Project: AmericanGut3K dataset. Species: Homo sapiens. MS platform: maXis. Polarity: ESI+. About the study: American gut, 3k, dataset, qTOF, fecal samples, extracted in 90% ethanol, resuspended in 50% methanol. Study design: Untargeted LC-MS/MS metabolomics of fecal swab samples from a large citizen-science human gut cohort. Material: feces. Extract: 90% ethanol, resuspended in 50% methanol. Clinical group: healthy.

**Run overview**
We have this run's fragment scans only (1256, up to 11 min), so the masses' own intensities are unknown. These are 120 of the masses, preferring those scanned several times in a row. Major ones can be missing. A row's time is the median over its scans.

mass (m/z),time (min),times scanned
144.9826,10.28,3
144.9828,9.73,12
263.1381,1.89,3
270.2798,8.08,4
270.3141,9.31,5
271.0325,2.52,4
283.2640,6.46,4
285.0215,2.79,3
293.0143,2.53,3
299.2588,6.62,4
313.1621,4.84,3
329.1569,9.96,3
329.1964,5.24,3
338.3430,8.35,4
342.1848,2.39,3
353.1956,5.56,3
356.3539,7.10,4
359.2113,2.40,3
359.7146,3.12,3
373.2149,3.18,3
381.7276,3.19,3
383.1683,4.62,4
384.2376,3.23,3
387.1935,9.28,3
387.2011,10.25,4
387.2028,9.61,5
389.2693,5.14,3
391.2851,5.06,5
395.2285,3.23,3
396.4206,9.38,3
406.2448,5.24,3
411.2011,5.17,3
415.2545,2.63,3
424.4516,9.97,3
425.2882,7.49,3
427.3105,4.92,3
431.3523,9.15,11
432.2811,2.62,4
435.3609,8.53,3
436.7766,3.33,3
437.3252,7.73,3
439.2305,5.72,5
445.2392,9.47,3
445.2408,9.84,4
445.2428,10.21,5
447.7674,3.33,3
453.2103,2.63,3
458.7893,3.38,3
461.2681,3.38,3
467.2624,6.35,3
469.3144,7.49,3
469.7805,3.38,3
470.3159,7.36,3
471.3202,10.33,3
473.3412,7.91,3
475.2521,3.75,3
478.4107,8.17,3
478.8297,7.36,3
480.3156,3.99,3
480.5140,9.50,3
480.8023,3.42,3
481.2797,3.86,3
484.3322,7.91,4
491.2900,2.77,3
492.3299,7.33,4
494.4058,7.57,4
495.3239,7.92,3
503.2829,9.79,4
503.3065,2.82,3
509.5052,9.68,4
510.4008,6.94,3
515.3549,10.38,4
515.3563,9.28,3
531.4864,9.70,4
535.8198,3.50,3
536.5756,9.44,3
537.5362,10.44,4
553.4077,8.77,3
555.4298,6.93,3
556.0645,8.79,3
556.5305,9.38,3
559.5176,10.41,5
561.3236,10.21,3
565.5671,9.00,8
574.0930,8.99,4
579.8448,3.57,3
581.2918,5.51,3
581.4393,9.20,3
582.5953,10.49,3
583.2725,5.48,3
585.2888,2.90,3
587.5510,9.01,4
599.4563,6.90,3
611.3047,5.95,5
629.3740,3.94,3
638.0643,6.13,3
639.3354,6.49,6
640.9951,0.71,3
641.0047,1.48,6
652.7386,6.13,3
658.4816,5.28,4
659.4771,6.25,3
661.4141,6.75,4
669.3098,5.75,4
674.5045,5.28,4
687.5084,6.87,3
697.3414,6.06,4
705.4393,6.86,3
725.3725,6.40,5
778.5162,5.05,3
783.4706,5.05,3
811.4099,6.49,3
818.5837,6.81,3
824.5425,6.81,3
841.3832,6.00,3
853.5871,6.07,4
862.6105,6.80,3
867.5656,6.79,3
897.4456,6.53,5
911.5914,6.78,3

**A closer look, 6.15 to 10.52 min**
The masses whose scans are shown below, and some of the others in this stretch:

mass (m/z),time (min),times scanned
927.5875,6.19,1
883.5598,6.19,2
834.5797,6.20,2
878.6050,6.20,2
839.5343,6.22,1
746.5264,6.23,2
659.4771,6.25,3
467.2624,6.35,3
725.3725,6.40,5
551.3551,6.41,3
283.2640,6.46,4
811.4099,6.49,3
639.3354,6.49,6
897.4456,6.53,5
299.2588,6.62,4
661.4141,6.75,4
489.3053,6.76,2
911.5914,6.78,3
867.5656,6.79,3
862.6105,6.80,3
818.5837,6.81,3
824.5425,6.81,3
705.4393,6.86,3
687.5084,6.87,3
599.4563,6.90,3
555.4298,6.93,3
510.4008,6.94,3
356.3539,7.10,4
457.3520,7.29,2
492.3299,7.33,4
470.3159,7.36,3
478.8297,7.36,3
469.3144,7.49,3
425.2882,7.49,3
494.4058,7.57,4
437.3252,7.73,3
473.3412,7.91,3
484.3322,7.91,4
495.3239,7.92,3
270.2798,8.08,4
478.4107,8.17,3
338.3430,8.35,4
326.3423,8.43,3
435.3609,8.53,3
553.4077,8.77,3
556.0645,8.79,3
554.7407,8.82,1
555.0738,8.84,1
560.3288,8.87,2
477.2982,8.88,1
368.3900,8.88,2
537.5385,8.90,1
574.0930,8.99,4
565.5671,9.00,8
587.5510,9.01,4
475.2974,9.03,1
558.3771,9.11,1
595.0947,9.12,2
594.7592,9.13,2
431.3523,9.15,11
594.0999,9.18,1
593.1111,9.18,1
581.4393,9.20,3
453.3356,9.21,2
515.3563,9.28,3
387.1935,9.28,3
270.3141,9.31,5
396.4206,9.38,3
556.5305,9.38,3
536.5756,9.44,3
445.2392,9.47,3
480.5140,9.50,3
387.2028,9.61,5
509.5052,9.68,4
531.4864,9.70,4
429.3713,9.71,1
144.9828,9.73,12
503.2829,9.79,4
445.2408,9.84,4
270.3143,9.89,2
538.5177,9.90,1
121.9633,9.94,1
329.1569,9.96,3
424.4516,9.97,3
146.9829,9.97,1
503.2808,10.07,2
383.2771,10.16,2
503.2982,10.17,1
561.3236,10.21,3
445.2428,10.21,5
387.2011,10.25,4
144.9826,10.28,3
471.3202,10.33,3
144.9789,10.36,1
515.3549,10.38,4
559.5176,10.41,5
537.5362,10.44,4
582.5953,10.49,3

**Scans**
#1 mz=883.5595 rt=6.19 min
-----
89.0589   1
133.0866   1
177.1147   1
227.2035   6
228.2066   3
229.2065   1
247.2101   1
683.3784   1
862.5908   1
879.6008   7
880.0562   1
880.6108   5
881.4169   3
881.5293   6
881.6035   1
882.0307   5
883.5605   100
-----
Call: Best ion formula, uncertain: C42H84NaO17+.

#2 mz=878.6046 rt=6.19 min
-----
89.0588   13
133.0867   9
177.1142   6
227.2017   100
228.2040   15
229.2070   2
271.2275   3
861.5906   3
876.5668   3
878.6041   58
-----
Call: Best ion formula, uncertain: C42H88NO17+. The call may need more than this one scan.

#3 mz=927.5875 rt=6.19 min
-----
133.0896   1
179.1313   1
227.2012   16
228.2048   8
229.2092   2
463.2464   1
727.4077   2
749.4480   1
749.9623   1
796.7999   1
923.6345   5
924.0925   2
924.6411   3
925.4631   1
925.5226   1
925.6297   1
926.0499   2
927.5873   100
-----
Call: Best ion formula, uncertain: C44H88NaO18+. This scan alone may not settle the call.

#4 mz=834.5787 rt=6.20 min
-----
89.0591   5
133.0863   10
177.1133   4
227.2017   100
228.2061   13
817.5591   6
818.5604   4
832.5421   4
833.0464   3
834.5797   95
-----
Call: Small ions: 133.0863 C6H13O3+, 89.0591 C4H9O2+. No formula scored well. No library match.

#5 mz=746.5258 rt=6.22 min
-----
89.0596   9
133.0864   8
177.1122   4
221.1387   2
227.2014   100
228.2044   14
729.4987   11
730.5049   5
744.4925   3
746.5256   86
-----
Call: [M+NH4]+ of C36H72O14; probably CCCCCCCCCCCC(=O)OCCOCCOCCOCCOCCOCCOCCOCCOCCOCCOCCOCCO or a near isomer. Confidence 0.72.
Annotated peaks: 746.5256 C36H76NO14+ (precursor); 729.4987 C36H73O14+ (loss of NH3); 227.2014 C14H27O2+; 133.0864 C6H13O3+; 89.0596 C4H9O2+

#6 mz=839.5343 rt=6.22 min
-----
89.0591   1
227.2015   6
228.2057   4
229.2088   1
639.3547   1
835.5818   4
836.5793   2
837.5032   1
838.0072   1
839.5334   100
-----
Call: [M+Na]+ of C40H80O16; a weak lead is CCCCCCCCCCCC(=O)OCCOCCOCCOCCOCCOCCOCCOCCOCCOCCOCCOCCOCCOCCO or something close to it.

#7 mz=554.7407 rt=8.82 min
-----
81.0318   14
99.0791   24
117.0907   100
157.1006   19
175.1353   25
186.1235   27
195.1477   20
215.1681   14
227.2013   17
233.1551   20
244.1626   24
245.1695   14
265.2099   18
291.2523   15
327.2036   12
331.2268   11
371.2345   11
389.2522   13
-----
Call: Small ions: 157.1006 C12H13+. No formula scored well. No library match.

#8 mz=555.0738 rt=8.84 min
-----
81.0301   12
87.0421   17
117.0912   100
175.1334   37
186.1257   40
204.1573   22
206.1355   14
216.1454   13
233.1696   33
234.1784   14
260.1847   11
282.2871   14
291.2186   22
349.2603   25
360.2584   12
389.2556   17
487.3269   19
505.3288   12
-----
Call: Small ions: 117.0912 C6H13O2+. No formula scored well. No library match.

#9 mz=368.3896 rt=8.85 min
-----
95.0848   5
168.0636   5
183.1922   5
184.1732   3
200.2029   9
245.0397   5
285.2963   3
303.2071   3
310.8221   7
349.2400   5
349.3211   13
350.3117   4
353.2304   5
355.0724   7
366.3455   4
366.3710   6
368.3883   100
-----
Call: Ion formula C24H50NO+; adduct and structure open. This scan alone may not settle the call.

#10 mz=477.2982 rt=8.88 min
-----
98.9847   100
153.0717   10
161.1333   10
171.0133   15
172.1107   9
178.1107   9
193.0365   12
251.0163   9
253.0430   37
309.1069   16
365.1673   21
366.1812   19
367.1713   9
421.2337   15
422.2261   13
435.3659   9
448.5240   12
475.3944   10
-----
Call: Best ion formula, uncertain: C24H46O7P+. Confidence 0.60.
Annotated peaks: 421.2337 C20H38O7P+ (loss of C4H8); 98.9847 H4O4P+

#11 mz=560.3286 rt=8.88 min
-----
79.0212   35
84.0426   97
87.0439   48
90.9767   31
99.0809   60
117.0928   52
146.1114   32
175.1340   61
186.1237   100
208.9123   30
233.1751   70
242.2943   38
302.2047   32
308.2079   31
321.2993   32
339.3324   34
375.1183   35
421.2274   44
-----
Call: Small ions: 99.0809 C6H11O+, 87.0439 C4H7O2+. No formula scored well. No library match.

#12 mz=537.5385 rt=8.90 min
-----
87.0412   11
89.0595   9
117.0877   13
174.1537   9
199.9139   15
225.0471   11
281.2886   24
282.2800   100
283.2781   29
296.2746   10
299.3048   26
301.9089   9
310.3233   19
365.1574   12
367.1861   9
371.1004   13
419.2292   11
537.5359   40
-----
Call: Best ion formula, uncertain: C34H69N2O2+. This scan alone may not settle the call.

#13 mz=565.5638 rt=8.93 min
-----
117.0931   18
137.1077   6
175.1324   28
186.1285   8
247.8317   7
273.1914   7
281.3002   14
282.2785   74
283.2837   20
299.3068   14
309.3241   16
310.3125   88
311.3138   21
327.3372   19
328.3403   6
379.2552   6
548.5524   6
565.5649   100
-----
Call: Ion formula C36H73N2O2+; adduct and structure open. This scan alone may not settle the call.

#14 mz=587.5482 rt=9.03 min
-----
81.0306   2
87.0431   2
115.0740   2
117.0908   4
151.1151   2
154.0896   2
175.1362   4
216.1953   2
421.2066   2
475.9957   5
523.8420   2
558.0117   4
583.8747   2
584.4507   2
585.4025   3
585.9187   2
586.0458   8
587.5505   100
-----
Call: Ion formula C36H72N2NaO2+; adduct and structure open. Another ion of the same compound would help confirm this.

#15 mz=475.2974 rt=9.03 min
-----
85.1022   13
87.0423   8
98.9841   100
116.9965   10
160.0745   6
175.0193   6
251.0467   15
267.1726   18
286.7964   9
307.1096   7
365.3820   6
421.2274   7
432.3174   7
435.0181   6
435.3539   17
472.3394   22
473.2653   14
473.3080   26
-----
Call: Best ion formula, uncertain: C28H44O4P+. This scan alone may not settle the call. Confidence 0.88.
Annotated peaks: 307.1096 C16H20O4P+ (loss of C12H24); 251.0467 C12H12O4P+; 98.9841 H4O4P+
Structure candidates for C28H43O4P [M+H]+, most likely first: CC(C)(C)CC(C)(C)c1ccc(OP(=O)(O)Oc2ccc(C(C)(C)CC(C)(C)C)cc2)cc1 12%; bis(2,4-ditert-butylphenyl) hydrogen phosphate, CC(C)(C)c1ccc(OP(=O)(O)Oc2ccc(C(C)(C)C)cc2C(C)(C)C)c(C(C)(C)C)c1 4%; other 84%

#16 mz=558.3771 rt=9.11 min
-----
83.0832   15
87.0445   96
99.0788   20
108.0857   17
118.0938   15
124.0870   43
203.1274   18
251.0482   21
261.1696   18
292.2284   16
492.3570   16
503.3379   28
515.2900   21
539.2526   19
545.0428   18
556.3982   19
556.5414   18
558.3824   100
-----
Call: Small ions: 87.0445 C4H7O2+. Ranked ion formulas (unconfirmed): C33H52NO6+, score 0.14. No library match.

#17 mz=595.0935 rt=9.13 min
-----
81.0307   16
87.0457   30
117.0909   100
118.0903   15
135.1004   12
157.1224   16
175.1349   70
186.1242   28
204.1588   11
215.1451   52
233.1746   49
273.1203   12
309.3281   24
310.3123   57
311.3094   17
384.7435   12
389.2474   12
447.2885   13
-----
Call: Small ions: 157.1224 C9H17O2+, 135.1004 C6H15O3+. No formula scored well. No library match.

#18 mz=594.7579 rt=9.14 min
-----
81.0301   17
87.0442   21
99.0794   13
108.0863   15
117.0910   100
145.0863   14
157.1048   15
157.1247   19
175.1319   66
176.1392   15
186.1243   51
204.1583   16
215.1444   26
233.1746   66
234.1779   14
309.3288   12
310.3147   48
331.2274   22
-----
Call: Small ions: 145.0863 C7H13O3+, 117.0910 C6H13O2+, 87.0442 C4H7O2+. No formula scored well. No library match.

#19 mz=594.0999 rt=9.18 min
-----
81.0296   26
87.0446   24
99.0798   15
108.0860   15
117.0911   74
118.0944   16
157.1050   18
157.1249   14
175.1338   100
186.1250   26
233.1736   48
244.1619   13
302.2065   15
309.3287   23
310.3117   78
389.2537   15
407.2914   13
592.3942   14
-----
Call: Small ions: 117.0911 C6H13O2+, 87.0446 C4H7O2+. No formula scored well. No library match.

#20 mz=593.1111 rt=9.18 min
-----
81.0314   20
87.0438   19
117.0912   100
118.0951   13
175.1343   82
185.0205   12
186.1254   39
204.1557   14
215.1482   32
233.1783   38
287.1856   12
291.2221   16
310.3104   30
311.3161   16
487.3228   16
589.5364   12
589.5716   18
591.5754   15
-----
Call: Small ions: 117.0912 C6H13O2+, 87.0438 C4H7O2+. No formula scored well. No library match.

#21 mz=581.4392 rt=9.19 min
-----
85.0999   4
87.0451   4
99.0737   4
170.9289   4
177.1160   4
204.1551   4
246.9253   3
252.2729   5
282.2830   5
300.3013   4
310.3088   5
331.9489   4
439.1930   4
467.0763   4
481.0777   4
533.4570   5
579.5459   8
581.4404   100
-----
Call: Best ion formula, uncertain: C32H62NaO7+. This scan alone may not settle the call.

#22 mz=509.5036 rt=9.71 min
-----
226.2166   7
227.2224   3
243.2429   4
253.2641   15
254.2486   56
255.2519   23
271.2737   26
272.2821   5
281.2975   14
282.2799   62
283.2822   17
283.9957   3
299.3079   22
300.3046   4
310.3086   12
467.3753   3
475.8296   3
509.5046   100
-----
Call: [M+H]+ of C32H64N2O2; probably N-[2-(tetradecanoylamino)ethyl]hexadecanamide, CCCCCCCCCCCCCCCC(=O)NCCNC(=O)CCCCCCCCCCCCC or a near isomer. Confidence 0.75.
Annotated peaks: 509.5046 C32H65N2O2+ (precursor); 310.3086 C20H40NO+ (loss of C12H25NO); 282.2799 C18H36NO+; 271.2737 C16H35N2O+; 254.2486 C16H32NO+; 253.2641 C16H33N2+; 243.2429 C14H31N2O+; 226.2166 C14H28NO+

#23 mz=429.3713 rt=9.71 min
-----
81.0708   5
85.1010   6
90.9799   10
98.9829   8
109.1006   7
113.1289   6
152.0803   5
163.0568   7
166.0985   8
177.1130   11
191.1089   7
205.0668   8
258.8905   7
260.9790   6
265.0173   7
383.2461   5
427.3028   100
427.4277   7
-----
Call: Ion formula C29H49O2+; adduct and structure open. This scan alone may not settle the call.

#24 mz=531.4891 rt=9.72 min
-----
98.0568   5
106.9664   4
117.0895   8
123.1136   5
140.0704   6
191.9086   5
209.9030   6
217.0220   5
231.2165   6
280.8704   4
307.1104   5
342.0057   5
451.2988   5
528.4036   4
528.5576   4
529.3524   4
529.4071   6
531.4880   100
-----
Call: Appears at about the same time as scan 22, and together they fit one molecule, C32H64N2O2, as [M+H]+ there and [M+Na]+ here. The ion is then C32H64N2NaO2+.

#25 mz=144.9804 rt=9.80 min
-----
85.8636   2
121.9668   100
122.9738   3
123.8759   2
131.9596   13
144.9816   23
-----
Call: Reads as inorganic or metal-containing ion. Confidence 0.80.

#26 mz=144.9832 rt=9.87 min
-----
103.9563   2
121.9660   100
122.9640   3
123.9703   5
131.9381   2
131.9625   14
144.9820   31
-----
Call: Best ion formula, uncertain: C5H2N2NaS+. This scan alone may not settle the call. Some main peaks are unassigned, so the spectrum may be mixed.

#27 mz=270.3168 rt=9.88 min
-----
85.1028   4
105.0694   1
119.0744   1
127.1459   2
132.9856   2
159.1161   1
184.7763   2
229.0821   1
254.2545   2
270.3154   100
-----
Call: Best ion formula, uncertain: C18H40N+. This scan alone may not settle the call.

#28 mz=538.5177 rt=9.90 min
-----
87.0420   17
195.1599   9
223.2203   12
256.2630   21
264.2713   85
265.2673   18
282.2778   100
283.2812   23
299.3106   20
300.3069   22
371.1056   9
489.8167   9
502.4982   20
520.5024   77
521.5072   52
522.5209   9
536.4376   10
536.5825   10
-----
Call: Probably Cer 34:1;O2, C34H67NO3, as [M+H]+.

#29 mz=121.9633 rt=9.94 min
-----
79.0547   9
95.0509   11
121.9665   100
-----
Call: Reads as inorganic or metal-containing ion. This scan alone may not settle the call. Confidence 0.56.

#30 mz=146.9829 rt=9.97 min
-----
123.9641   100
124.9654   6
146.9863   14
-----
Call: Reads as inorganic or metal-containing ion. Confidence 0.80.

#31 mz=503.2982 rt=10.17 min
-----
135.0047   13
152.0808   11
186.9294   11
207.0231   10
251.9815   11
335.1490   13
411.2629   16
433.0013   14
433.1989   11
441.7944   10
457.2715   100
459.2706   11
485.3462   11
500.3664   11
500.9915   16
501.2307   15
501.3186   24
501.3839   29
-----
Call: Best ion formula, uncertain: C27H44NaO7+. This scan alone may not settle the call.

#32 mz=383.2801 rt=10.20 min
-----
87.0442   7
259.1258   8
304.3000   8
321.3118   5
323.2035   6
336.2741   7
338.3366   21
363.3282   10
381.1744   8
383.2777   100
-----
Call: Best ion formula, uncertain: C22H39O5+. This scan alone may not settle the call.

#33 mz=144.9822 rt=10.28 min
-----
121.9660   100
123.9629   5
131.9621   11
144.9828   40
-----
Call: Reads as inorganic or metal-containing ion. Confidence 0.80.

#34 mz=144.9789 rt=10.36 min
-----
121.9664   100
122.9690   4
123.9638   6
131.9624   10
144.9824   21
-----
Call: Reads as inorganic or metal-containing ion. Confidence 0.80.

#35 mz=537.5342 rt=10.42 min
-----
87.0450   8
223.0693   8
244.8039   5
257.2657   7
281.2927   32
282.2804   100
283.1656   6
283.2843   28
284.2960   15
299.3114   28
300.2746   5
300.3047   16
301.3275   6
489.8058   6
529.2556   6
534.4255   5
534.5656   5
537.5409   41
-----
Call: C34H69N2O2+; most likely C34H68N2O2 as [M+H]+. No structure assigned. This scan alone may not settle the call. Confidence 0.93.
Annotated peaks: 284.2960 C18H38NO+; 282.2804 C18H36NO+
Structure candidates for C34H68N2O2 [M+H]+, most likely first: N-[2-(hexadecanoylamino)ethyl]hexadecanamide, CCCCCCCCCCCCCCCC(=O)NCCNC(=O)CCCCCCCCCCCCCCC 45%; other 55%

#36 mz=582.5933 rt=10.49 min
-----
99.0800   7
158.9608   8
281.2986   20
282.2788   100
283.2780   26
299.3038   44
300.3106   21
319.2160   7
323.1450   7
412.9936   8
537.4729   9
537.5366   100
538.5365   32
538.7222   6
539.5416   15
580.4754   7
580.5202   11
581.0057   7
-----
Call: [M+NH4]+ of C36H72N2O2; a weak lead is N-[2-(hexadecanoylamino)ethyl]octadecanamide, CCCCCCCCCCCCCCCCCC(=O)NCCNC(=O)CCCCCCCCCCCCCCC or something close to it. This scan alone may not settle the call. Confidence 0.67.
Annotated peaks: 537.5366 C34H69N2O2+ (loss of C2H7N); 299.3038 C18H39N2O+; 282.2788 C18H36NO+; 99.0800 C6H11O+

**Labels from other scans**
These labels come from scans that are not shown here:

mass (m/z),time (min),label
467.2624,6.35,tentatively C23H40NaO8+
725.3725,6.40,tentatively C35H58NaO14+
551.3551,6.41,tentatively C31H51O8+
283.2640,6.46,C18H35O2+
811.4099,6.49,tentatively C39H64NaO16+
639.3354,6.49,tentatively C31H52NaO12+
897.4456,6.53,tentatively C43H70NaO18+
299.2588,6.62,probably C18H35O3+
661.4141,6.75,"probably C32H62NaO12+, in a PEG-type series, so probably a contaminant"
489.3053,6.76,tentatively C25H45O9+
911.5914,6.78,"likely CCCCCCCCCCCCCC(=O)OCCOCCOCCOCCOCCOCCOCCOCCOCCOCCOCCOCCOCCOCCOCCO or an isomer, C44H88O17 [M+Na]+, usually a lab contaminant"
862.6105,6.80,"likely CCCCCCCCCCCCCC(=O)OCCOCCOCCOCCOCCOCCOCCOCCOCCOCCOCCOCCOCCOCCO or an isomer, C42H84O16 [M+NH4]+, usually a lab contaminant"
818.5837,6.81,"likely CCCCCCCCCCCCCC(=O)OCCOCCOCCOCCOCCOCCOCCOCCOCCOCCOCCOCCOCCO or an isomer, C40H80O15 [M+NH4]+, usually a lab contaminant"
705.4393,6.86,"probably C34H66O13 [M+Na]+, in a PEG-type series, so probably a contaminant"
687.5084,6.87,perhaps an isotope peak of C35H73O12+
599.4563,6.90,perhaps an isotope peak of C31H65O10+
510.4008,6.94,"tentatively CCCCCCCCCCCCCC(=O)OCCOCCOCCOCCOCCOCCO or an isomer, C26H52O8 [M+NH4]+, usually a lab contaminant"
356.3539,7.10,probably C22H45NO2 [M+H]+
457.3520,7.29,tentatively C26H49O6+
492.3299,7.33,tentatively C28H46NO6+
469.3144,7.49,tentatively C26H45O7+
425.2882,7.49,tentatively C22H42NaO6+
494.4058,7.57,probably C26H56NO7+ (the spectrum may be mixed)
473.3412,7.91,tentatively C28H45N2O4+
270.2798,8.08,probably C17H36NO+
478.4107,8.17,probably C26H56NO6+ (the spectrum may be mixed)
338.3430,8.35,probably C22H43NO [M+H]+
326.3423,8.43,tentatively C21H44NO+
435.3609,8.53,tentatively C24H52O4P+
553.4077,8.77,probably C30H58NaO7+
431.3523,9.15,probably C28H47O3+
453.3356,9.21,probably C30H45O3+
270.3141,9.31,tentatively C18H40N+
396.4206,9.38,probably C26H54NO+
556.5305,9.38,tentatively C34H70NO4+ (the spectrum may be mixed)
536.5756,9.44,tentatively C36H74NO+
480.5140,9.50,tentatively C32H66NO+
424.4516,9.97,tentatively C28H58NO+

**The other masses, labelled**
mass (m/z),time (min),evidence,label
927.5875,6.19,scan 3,tentatively C44H88NaO18+
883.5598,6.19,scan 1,tentatively C42H84NaO17+
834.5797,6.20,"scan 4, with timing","probably [M+NH4]+ of the molecule that gives 839.5343 (C40H80O16), usually a lab contaminant"
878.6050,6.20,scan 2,tentatively C42H88NO17+
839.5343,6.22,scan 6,"tentatively CCCCCCCCCCCC(=O)OCCOCCOCCOCCOCCOCCOCCOCCOCCOCCOCCOCCOCCOCCO or an isomer, C40H80O16 [M+Na]+, usually a lab contaminant"
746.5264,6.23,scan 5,"likely CCCCCCCCCCCC(=O)OCCOCCOCCOCCOCCOCCOCCOCCOCCOCCOCCOCCO or an isomer, C36H72O14 [M+NH4]+, usually a lab contaminant"
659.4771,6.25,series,"probably an ethoxylated polymer, one of a series with steps of C2H4O"
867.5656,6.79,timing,"probably [M+Na]+ of the molecule that gives 862.6105 (C42H84O16), usually a lab contaminant"
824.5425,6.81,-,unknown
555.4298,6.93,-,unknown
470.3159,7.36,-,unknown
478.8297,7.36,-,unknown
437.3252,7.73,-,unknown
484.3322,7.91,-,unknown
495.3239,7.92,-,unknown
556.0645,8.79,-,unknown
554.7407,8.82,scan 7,unknown
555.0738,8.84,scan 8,unknown
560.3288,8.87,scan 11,unknown
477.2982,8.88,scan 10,tentatively C24H46O7P+
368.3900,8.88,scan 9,probably C24H50NO+
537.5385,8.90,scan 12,tentatively C34H69N2O2+
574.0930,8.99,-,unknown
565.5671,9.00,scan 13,probably C36H73N2O2+
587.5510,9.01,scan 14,probably C36H72N2NaO2+
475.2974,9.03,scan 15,tentatively C28H44O4P+
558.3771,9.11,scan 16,unknown
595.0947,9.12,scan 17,unknown
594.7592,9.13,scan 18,unknown
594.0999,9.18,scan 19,unknown
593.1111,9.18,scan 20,unknown
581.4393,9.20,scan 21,tentatively C32H62NaO7+
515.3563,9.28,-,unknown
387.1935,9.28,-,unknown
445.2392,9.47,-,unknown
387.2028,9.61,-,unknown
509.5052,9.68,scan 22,"likely N-[2-(tetradecanoylamino)ethyl]hexadecanamide or an isomer, C32H64N2O2 [M+H]+, usually a lab contaminant"
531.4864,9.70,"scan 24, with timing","probably [M+Na]+ of the molecule that gives 509.5052 (C32H64N2O2), usually a lab contaminant"
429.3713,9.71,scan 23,probably C29H49O2+
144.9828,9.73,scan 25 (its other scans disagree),probably an inorganic or metal-containing ion
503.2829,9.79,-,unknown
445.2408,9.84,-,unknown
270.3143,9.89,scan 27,tentatively C18H40N+
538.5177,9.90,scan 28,"likely Cer 34:1;O2, C34H67NO3 [M+H]+"
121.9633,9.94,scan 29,probably an inorganic or metal-containing ion
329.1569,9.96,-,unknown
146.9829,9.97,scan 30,probably an inorganic or metal-containing ion
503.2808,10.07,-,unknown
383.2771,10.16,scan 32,tentatively C22H39O5+
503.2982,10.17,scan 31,tentatively C27H44NaO7+
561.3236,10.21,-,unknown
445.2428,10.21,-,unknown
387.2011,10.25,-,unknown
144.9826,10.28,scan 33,probably an inorganic or metal-containing ion
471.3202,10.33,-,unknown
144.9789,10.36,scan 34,probably an inorganic or metal-containing ion
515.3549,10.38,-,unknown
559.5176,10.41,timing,probably [M+Na]+ of the molecule that gives 537.5362 (C34H68N2O2)
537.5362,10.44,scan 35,probably C34H68N2O2 [M+H]+
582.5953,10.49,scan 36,"tentatively N-[2-(hexadecanoylamino)ethyl]octadecanamide or an isomer, C36H72N2O2 [M+NH4]+, usually a lab contaminant"

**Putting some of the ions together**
- At 6.22 min, 2 masses probably come from one molecule, tentatively CCCCCCCCCCCC(=O)OCCOCCOCCOCCOCCOCCOCCOCCOCCOCCOCCOCCOCCOCCO or an isomer (C40H80O16), usually a lab contaminant: 839.5343 [M+Na]+ and 834.5797 [M+NH4]+.
- At 6.80 min, 2 masses probably come from one molecule, likely CCCCCCCCCCCCCC(=O)OCCOCCOCCOCCOCCOCCOCCOCCOCCOCCOCCOCCOCCOCCO or an isomer (C42H84O16), usually a lab contaminant: 862.6105 [M+NH4]+ and 867.5656 [M+Na]+.
- At 9.68 min, 2 masses probably come from one molecule, likely N-[2-(tetradecanoylamino)ethyl]hexadecanamide or an isomer (C32H64N2O2), usually a lab contaminant: 509.5052 [M+H]+ and 531.4864 [M+Na]+.
- At 10.44 min, 2 masses probably come from one molecule, C34H68N2O2: 537.5362 [M+H]+ and 559.5176 [M+Na]+.